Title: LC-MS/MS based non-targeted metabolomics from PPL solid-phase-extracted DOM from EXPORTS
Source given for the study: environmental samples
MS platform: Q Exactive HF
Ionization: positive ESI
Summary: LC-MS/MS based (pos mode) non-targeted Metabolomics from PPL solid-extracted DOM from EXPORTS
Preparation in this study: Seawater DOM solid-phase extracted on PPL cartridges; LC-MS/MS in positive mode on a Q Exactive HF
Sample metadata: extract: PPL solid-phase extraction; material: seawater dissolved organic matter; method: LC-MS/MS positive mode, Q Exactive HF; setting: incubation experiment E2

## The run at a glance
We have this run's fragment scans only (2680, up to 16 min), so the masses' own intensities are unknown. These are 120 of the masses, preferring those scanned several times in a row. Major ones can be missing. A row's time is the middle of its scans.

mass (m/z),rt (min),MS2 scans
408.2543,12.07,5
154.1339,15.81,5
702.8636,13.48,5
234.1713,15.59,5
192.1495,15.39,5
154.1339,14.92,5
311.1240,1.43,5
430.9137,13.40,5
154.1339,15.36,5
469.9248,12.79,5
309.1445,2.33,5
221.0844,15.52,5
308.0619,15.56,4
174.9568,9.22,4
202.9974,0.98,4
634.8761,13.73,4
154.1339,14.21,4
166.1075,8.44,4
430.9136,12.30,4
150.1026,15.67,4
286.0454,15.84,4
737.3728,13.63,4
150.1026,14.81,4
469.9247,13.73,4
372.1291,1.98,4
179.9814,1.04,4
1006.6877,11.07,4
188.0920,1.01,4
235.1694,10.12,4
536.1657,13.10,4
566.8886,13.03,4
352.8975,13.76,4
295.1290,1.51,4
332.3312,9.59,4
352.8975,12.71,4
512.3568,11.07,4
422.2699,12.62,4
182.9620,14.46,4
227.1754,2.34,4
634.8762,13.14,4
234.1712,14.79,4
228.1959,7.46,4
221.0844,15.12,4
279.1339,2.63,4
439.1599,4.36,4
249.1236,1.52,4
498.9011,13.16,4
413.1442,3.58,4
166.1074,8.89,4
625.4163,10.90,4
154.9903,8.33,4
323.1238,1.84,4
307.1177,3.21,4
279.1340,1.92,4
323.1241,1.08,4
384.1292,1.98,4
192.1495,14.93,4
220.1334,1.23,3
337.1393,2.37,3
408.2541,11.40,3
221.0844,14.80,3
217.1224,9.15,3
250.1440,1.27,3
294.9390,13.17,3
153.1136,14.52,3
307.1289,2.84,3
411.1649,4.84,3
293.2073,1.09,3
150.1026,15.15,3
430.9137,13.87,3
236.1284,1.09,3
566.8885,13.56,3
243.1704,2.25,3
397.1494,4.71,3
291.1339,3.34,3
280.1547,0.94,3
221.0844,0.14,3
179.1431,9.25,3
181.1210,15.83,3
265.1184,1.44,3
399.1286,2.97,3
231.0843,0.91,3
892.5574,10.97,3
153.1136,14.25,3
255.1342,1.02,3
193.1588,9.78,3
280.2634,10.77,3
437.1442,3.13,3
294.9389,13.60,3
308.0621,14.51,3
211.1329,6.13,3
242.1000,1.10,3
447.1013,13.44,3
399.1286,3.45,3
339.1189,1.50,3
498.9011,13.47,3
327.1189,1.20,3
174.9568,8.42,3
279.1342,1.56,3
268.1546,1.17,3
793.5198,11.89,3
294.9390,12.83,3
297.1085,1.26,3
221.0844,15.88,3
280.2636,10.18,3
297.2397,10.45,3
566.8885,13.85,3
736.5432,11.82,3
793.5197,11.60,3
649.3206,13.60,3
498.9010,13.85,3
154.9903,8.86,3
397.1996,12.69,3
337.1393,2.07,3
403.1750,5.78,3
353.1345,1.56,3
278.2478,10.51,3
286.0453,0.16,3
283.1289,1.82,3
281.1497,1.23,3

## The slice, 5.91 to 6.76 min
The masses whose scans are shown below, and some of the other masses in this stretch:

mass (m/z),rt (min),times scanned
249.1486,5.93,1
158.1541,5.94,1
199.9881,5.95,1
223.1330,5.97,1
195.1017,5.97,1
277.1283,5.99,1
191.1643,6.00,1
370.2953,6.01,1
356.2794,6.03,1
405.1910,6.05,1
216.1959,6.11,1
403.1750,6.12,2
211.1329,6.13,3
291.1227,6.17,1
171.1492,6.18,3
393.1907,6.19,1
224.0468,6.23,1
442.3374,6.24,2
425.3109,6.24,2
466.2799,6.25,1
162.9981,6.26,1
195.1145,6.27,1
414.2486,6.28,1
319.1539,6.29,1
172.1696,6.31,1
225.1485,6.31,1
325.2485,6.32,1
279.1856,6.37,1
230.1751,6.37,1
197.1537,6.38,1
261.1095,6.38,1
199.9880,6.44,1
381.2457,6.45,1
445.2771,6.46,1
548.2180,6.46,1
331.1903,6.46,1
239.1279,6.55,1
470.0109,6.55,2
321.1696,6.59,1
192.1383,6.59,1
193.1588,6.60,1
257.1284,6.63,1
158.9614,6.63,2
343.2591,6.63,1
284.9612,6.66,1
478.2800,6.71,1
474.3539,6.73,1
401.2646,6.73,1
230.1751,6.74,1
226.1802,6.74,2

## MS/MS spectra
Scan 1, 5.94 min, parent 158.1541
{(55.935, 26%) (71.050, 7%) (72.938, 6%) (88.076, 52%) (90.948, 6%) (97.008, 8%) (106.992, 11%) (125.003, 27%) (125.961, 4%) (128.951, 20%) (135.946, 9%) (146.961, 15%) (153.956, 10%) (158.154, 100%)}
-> C9H20NO+; most likely C9H19NO as [M+H]+. No structure assigned.

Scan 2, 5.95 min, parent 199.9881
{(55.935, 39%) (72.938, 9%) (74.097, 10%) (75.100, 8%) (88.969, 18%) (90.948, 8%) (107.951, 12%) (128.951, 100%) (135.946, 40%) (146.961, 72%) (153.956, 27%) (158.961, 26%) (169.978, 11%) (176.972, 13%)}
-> Reads as inorganic or metal-containing ion. Estimated probability 0.80.

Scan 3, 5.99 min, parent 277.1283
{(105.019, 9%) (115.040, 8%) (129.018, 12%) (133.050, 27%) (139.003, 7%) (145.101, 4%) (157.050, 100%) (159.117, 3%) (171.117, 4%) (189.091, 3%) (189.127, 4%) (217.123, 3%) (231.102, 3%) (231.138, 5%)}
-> Tentatively Triethyl citrate, CCOC(=O)CC(O)(CC(=O)OCC)C(=O)OCC (C12H20O7, [M+H]+). Estimated probability 0.63.
Structure candidates for C12H20O7 [M+H]+, most likely first:
  Triethyl citrate, CCOC(=O)CC(O)(CC(=O)OCC)C(=O)OCC 63%
  other 37%
Peak assignments:
  105.019: C3H5O4+
  115.040: C5H7O3+
  129.018: C5H5O4+
  133.050: C5H9O4+
  157.050: C7H9O4+

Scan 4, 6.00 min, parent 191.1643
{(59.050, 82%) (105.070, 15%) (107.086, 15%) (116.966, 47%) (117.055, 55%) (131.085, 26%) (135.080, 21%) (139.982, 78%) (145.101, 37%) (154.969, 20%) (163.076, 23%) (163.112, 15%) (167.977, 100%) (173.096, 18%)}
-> C10H23O3+; most likely C10H22O3 as [M+H]+. No structure assigned. Much of the strong signal is not assigned to this ion.

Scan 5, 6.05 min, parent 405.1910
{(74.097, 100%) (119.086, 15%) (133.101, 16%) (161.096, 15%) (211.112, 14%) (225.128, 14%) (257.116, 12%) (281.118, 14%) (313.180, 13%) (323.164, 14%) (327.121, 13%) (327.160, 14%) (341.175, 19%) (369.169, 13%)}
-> C22H29O7+; most likely C22H28O7 as [M+H]+. No structure assigned.

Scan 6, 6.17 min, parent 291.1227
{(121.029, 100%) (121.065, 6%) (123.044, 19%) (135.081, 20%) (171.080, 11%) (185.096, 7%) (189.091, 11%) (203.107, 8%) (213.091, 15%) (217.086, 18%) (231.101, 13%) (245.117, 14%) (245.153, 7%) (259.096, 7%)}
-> C16H19O5+; most likely C16H18O5 as [M+H]+. No structure assigned. Estimated probability 0.85.
Peak assignments:
  121.029: C7H5O2+
  121.065: C8H9O+
  123.044: C7H7O2+
  135.081: C9H11O+
  171.080: C12H11O+
  185.096: C13H13O+
  189.091: C12H13O2+
  203.107: C13H15O2+ (C3H4O3 lost)
  213.091: C14H13O2+ (C2H6O3 lost)
  217.086: C13H13O3+ (C3H6O2 lost)
  231.101: C14H15O3+ (C2H4O2 lost)

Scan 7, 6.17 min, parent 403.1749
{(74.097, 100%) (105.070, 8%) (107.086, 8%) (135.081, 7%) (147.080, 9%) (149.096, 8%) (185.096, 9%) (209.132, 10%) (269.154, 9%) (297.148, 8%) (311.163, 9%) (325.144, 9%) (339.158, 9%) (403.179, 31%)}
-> C22H27O7+; most likely C22H26O7 as [M+H]+. No structure assigned. Much of the strong signal is not assigned to this ion.

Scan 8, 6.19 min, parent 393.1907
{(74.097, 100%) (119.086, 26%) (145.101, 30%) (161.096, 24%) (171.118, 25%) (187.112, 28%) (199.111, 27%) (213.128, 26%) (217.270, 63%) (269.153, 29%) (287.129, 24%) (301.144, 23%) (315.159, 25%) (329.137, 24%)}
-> Ion formula probably C21H29O7+. Estimated probability 0.58.
Peak assignments:
  119.086: C9H11+
  145.101: C11H13+
  161.096: C11H13O+
  171.118: C13H15+
  187.112: C13H15O+
  199.111: C14H15O+
  213.128: C15H17O+
  287.129: C17H19O4+
  301.144: C18H21O4+ (C3H8O3 lost)
  315.159: C19H23O4+ (C2H6O3 lost)

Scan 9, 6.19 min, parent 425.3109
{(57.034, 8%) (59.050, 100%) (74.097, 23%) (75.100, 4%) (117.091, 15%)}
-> Tentatively CC(O)COCC(C)OCC(C)OCC(C)OCC(C)OCC(C)OCC(C)O or a related isomer (C21H44O8, [M+H]+). Estimated probability 0.52. Likely class: Organooxygen compounds.
Peak assignments:
  57.034: C3H5O+
  59.050: C3H7O+
  117.091: C6H13O2+

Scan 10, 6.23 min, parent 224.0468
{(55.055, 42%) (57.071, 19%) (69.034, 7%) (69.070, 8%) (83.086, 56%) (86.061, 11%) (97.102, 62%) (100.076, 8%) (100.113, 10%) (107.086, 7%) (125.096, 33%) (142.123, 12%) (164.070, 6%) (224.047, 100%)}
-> Fragments with one fitting formula: 107.086 C8H11+, 86.061 C4H8NO+, 69.070 C5H9+, 69.034 C4H5O+. No confident formula. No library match.

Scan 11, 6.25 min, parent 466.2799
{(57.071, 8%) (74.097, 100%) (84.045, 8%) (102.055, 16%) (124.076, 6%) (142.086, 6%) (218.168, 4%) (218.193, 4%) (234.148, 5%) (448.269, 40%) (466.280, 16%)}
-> Ion formula probably C25H40NO7+. Estimated probability 0.67.
Peak assignments:
  57.071: C4H9+
  74.097: C4H12N+
  84.045: C4H6NO+
  102.055: C4H8NO2+
  124.076: C7H10NO+
  142.086: C7H12NO2+
  466.280: C25H40NO7+ (precursor)

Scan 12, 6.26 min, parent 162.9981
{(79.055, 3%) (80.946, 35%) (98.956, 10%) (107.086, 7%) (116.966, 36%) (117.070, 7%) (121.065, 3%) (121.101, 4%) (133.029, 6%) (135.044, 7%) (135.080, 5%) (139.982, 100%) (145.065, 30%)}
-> Reads as inorganic or metal-containing ion. Estimated probability 0.80.

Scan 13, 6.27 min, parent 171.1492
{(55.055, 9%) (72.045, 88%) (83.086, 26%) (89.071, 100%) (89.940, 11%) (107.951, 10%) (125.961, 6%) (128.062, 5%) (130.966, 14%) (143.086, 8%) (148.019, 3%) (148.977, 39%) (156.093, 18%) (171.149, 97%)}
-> Tentatively 3-Cyclohexyl-1,1-dimethylurea, CN(C)C(=O)NC1CCCCC1 (C9H18N2O, [M+H]+). Estimated probability 0.55.
Structure candidates for C9H18N2O [M+H]+, most likely first:
  3-Cyclohexyl-1,1-dimethylurea, CN(C)C(=O)NC1CCCCC1 55%
  other 45%
Peak assignments:
  55.055: C4H7+
  72.045: C3H6NO+ (C6H13N lost)
  83.086: C6H11+ (C3H8N2O lost)
  89.071: C3H9N2O+ (C6H10 lost)
  171.149: C9H19N2O+ (precursor)

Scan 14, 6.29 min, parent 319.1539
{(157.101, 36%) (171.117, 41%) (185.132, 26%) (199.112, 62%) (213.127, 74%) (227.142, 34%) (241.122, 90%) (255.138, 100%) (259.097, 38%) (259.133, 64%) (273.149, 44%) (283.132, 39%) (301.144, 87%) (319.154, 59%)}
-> The ion is C18H23O5+. Estimated probability 1.00.
Peak assignments:
  157.101: C12H13+
  171.117: C13H15+
  185.132: C14H17+
  199.112: C14H15O+
  213.127: C15H17O+
  241.122: C16H17O2+ (C2H6O3 lost)
  255.138: C17H19O2+ (CH2O2 + H2O lost)
  259.097: C15H15O4+ (C3H8O lost)
  259.133: C16H19O3+ (C2H4O2 lost)
  273.149: C17H21O3+ (CH2O2 lost)
  301.144: C18H21O4+ (H2O lost)
  319.154: C18H23O5+ (precursor)

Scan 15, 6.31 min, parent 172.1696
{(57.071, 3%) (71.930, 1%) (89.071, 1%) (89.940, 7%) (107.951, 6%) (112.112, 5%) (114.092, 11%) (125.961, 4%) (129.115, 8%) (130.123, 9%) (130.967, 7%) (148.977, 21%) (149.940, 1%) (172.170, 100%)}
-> The ion is C10H22NO+.

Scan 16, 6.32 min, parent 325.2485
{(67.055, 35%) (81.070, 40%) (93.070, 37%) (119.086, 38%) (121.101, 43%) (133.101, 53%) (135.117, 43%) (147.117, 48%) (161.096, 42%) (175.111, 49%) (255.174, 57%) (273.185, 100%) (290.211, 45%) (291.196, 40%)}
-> C18H33N2O3+; most likely C18H32N2O3 as [M+H]+. No structure assigned. This scan alone may not settle the call. Estimated probability 0.77.
Peak assignments:
  67.055: C5H7+
  81.070: C6H9+
  93.070: C7H9+
  119.086: C9H11+
  121.101: C9H13+
  133.101: C10H13+
  135.117: C10H15+
  147.117: C11H15+
  161.096: C11H13O+
  175.111: C12H15O+

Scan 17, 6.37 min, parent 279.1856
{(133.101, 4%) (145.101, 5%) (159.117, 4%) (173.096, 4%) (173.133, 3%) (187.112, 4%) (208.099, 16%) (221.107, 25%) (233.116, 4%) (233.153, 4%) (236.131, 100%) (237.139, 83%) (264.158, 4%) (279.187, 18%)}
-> C19H23N2+; most likely C19H22N2 as [M+H]+. No structure assigned. Estimated probability 0.88.
Structure candidates for C19H22N2 [M+H]+, most likely first:
  CCN(c1ccc(-c2cc3ccccc3[nH]2)cc1)C(C)C (in silico) 10%
  other 90%
Peak assignments:
  145.101: C11H13+
  159.117: C12H15+
  208.099: C14H12N2+•
  221.107: C15H13N2+ (C4H10 lost)
  236.131: C16H16N2+•
  237.139: C16H17N2+ (C3H6 lost)
  279.187: C19H23N2+ (precursor)

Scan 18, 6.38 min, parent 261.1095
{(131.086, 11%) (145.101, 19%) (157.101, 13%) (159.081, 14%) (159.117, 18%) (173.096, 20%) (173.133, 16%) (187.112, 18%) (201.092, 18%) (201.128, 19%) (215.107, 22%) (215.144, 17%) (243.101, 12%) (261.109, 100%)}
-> Ion formula probably C13H18NaO4+. Estimated probability 0.60.
Peak assignments:
  131.086: C10H11+
  145.101: C11H13+
  157.101: C12H13+
  159.081: C11H11O+
  159.117: C12H15+
  173.096: C12H13O+
  187.112: C13H15O+
  201.092: C13H13O2+
  261.109: C13H18NaO4+ (precursor)

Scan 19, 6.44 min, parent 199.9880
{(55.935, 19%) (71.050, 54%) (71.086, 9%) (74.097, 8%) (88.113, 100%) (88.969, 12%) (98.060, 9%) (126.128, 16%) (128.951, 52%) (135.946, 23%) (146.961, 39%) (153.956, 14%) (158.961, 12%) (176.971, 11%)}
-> Reads as iron adduct ion (FeC5H8N2O3+). Estimated probability 0.95.

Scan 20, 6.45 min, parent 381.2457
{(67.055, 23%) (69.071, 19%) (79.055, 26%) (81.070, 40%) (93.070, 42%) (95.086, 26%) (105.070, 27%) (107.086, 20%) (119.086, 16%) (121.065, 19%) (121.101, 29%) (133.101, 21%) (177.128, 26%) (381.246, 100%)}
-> Precursor ion composition C22H37O3S+; no structure assigned.
Peak assignments:
  67.055: C5H7+
  69.071: C5H9+
  79.055: C6H7+
  81.070: C6H9+
  93.070: C7H9+
  95.086: C7H11+
  105.070: C8H9+
  107.086: C8H11+
  119.086: C9H11+
  121.065: C8H9O+
  121.101: C9H13+
  133.101: C10H13+
  177.128: C12H17O+
  381.246: C22H37O3S+ (precursor)

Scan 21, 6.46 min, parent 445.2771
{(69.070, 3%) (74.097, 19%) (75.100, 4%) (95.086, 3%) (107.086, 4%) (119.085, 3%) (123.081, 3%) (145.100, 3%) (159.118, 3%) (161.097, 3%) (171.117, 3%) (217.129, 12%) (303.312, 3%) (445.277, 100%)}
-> Fragments with one fitting formula: 171.117 C13H15+, 123.081 C8H11O+, 107.086 C8H11+, 95.086 C7H11+, 74.097 C4H12N+, 69.070 C5H9+. No confident formula. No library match.

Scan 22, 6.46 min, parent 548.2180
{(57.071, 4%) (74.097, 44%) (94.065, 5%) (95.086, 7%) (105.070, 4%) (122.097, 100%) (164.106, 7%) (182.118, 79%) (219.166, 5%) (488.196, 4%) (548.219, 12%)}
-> Fragments with one fitting formula: 122.097 C8H12N+, 95.086 C7H11+, 74.097 C4H12N+. No confident formula. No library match.

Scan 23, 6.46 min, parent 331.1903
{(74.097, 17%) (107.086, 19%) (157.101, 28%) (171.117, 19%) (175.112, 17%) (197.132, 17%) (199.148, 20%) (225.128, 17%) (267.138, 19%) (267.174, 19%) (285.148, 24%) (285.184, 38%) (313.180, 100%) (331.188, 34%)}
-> The ion is C20H27O4+. Estimated probability 1.00.
Peak assignments:
  107.086: C8H11+
  157.101: C12H13+
  171.117: C13H15+
  175.112: C12H15O+
  199.148: C15H19+
  225.128: C16H17O+
  267.138: C18H19O2+
  331.188: C20H27O4+ (precursor)

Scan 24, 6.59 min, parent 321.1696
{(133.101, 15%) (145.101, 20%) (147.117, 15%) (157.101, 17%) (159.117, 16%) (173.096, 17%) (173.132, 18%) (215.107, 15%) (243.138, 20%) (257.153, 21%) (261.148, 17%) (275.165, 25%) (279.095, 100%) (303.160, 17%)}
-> C18H25O5+; most likely C18H24O5 as [M+H]+. No structure assigned. Estimated probability 0.84.
Peak assignments:
  133.101: C10H13+
  145.101: C11H13+
  147.117: C11H15+
  157.101: C12H13+
  159.117: C12H15+
  173.096: C12H13O+
  173.132: C13H17+
  215.107: C14H15O2+
  243.138: C16H19O2+ (C2H6O3 lost)
  275.165: C17H23O3+ (CH2O2 lost)
  303.160: C18H23O4+ (H2O lost)

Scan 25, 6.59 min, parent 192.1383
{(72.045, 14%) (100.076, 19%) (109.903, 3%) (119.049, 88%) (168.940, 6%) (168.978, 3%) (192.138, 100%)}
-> Likely DEET, CCN(CC)C(=O)c1cccc(C)c1 (C12H17NO, [M+H]+). Estimated probability 0.81. Likely class: Benzene and substituted derivatives.
Structure candidates for C12H17NO [M+H]+, most likely first:
  DEET, CCN(CC)C(=O)c1cccc(C)c1 81%
  N,N-diethyl-4-methylbenzamide, CCN(CC)C(=O)c1ccc(C)cc1 7%
  other 12%
Peak assignments:
  72.045: C3H6NO+
  100.076: C5H10NO+ (*C(=O)N(CC)CC)
  119.049: C8H7O+ (*C(=O)c1cccc(C)c1)
  192.138: C12H18NO+ (precursor)

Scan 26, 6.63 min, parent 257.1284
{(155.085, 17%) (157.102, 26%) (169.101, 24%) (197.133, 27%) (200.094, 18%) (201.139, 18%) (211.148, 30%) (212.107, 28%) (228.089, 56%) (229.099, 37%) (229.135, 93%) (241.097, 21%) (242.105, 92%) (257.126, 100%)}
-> Mass differences fit CO to 229.135, CH3NO to 212.107. Fragments with one fitting formula: 169.101 C13H13+, 157.102 C12H13+. No confident formula. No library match.

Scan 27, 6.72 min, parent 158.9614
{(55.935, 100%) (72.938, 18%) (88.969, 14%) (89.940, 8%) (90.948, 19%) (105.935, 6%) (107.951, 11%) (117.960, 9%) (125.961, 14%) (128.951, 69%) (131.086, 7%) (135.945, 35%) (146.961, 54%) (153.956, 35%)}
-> Reads as salt cluster ion. Estimated probability 0.80.

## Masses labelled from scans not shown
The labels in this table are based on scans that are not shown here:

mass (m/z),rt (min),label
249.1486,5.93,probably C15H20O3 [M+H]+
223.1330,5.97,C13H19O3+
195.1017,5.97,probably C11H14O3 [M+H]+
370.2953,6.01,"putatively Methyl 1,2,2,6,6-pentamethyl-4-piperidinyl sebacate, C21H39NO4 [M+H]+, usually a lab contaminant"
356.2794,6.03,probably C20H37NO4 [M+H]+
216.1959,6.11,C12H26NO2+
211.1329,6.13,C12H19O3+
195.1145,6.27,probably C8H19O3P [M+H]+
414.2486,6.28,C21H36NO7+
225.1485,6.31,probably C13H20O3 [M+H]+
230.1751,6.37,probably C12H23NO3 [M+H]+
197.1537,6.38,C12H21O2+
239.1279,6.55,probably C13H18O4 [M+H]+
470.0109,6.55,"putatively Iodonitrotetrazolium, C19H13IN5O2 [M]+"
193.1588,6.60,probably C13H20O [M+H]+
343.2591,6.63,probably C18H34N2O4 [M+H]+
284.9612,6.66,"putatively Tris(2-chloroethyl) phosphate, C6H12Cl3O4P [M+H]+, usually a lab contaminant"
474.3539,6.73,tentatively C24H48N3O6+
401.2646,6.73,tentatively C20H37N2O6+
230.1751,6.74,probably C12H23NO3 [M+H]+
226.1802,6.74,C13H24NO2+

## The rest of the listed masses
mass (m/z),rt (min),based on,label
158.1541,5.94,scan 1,probably C9H19NO [M+H]+
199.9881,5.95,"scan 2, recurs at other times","probably an inorganic or metal-containing ion (perhaps background, or a peak's tail)"
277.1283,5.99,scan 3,"tentatively Triethyl citrate, C12H20O7 [M+H]+, usually a lab contaminant"
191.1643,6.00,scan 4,probably C10H22O3 [M+H]+ (the spectrum may be mixed)
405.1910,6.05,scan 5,probably C22H28O7 [M+H]+
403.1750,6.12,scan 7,probably C22H26O7 [M+H]+ (the spectrum may be mixed)
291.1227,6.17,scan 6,probably C16H18O5 [M+H]+
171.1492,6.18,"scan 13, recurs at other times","tentatively 3-Cyclohexyl-1,1-dimethylurea, C9H18N2O [M+H]+ (perhaps background, or a peak's tail)"
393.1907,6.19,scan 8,tentatively C21H29O7+
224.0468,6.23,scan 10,unknown
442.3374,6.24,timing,"probably [M+NH4]+ of the molecule that gives 425.3109 (tentatively CC(O)COCC(C)OCC(C)OCC(C)OCC(C)OCC(C)OCC(C)O or an isomer), usually a lab contaminant"
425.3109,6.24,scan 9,"tentatively CC(O)COCC(C)OCC(C)OCC(C)OCC(C)OCC(C)OCC(C)O or an isomer, C21H44O8 [M+H]+, usually a lab contaminant"
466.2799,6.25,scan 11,tentatively C25H40NO7+
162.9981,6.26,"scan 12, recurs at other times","probably an inorganic or metal-containing ion (perhaps background, or a peak's tail)"
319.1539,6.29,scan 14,C18H23O5+
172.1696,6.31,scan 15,probably C10H22NO+
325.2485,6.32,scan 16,probably C18H32N2O3 [M+H]+
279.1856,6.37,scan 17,probably C19H22N2 [M+H]+
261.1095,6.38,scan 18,tentatively C13H18NaO4+
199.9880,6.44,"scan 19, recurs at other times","probably an iron adduct ion (perhaps background, or a peak's tail)"
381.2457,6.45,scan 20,C22H37O3S+
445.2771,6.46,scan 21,unknown
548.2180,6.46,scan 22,unknown
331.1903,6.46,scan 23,C20H27O4+
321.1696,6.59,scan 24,probably C18H24O5 [M+H]+
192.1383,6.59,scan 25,"likely DEET, C12H17NO [M+H]+"
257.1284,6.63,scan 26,unknown
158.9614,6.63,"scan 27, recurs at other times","probably a salt cluster ion (perhaps background, or a peak's tail)"
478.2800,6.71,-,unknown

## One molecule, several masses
- At 6.24 min, 2 masses probably come from one molecule, tentatively CC(O)COCC(C)OCC(C)OCC(C)OCC(C)OCC(C)OCC(C)O or an isomer (C21H44O8), usually a lab contaminant: 425.3109 [M+H]+ and 442.3374 [M+NH4]+.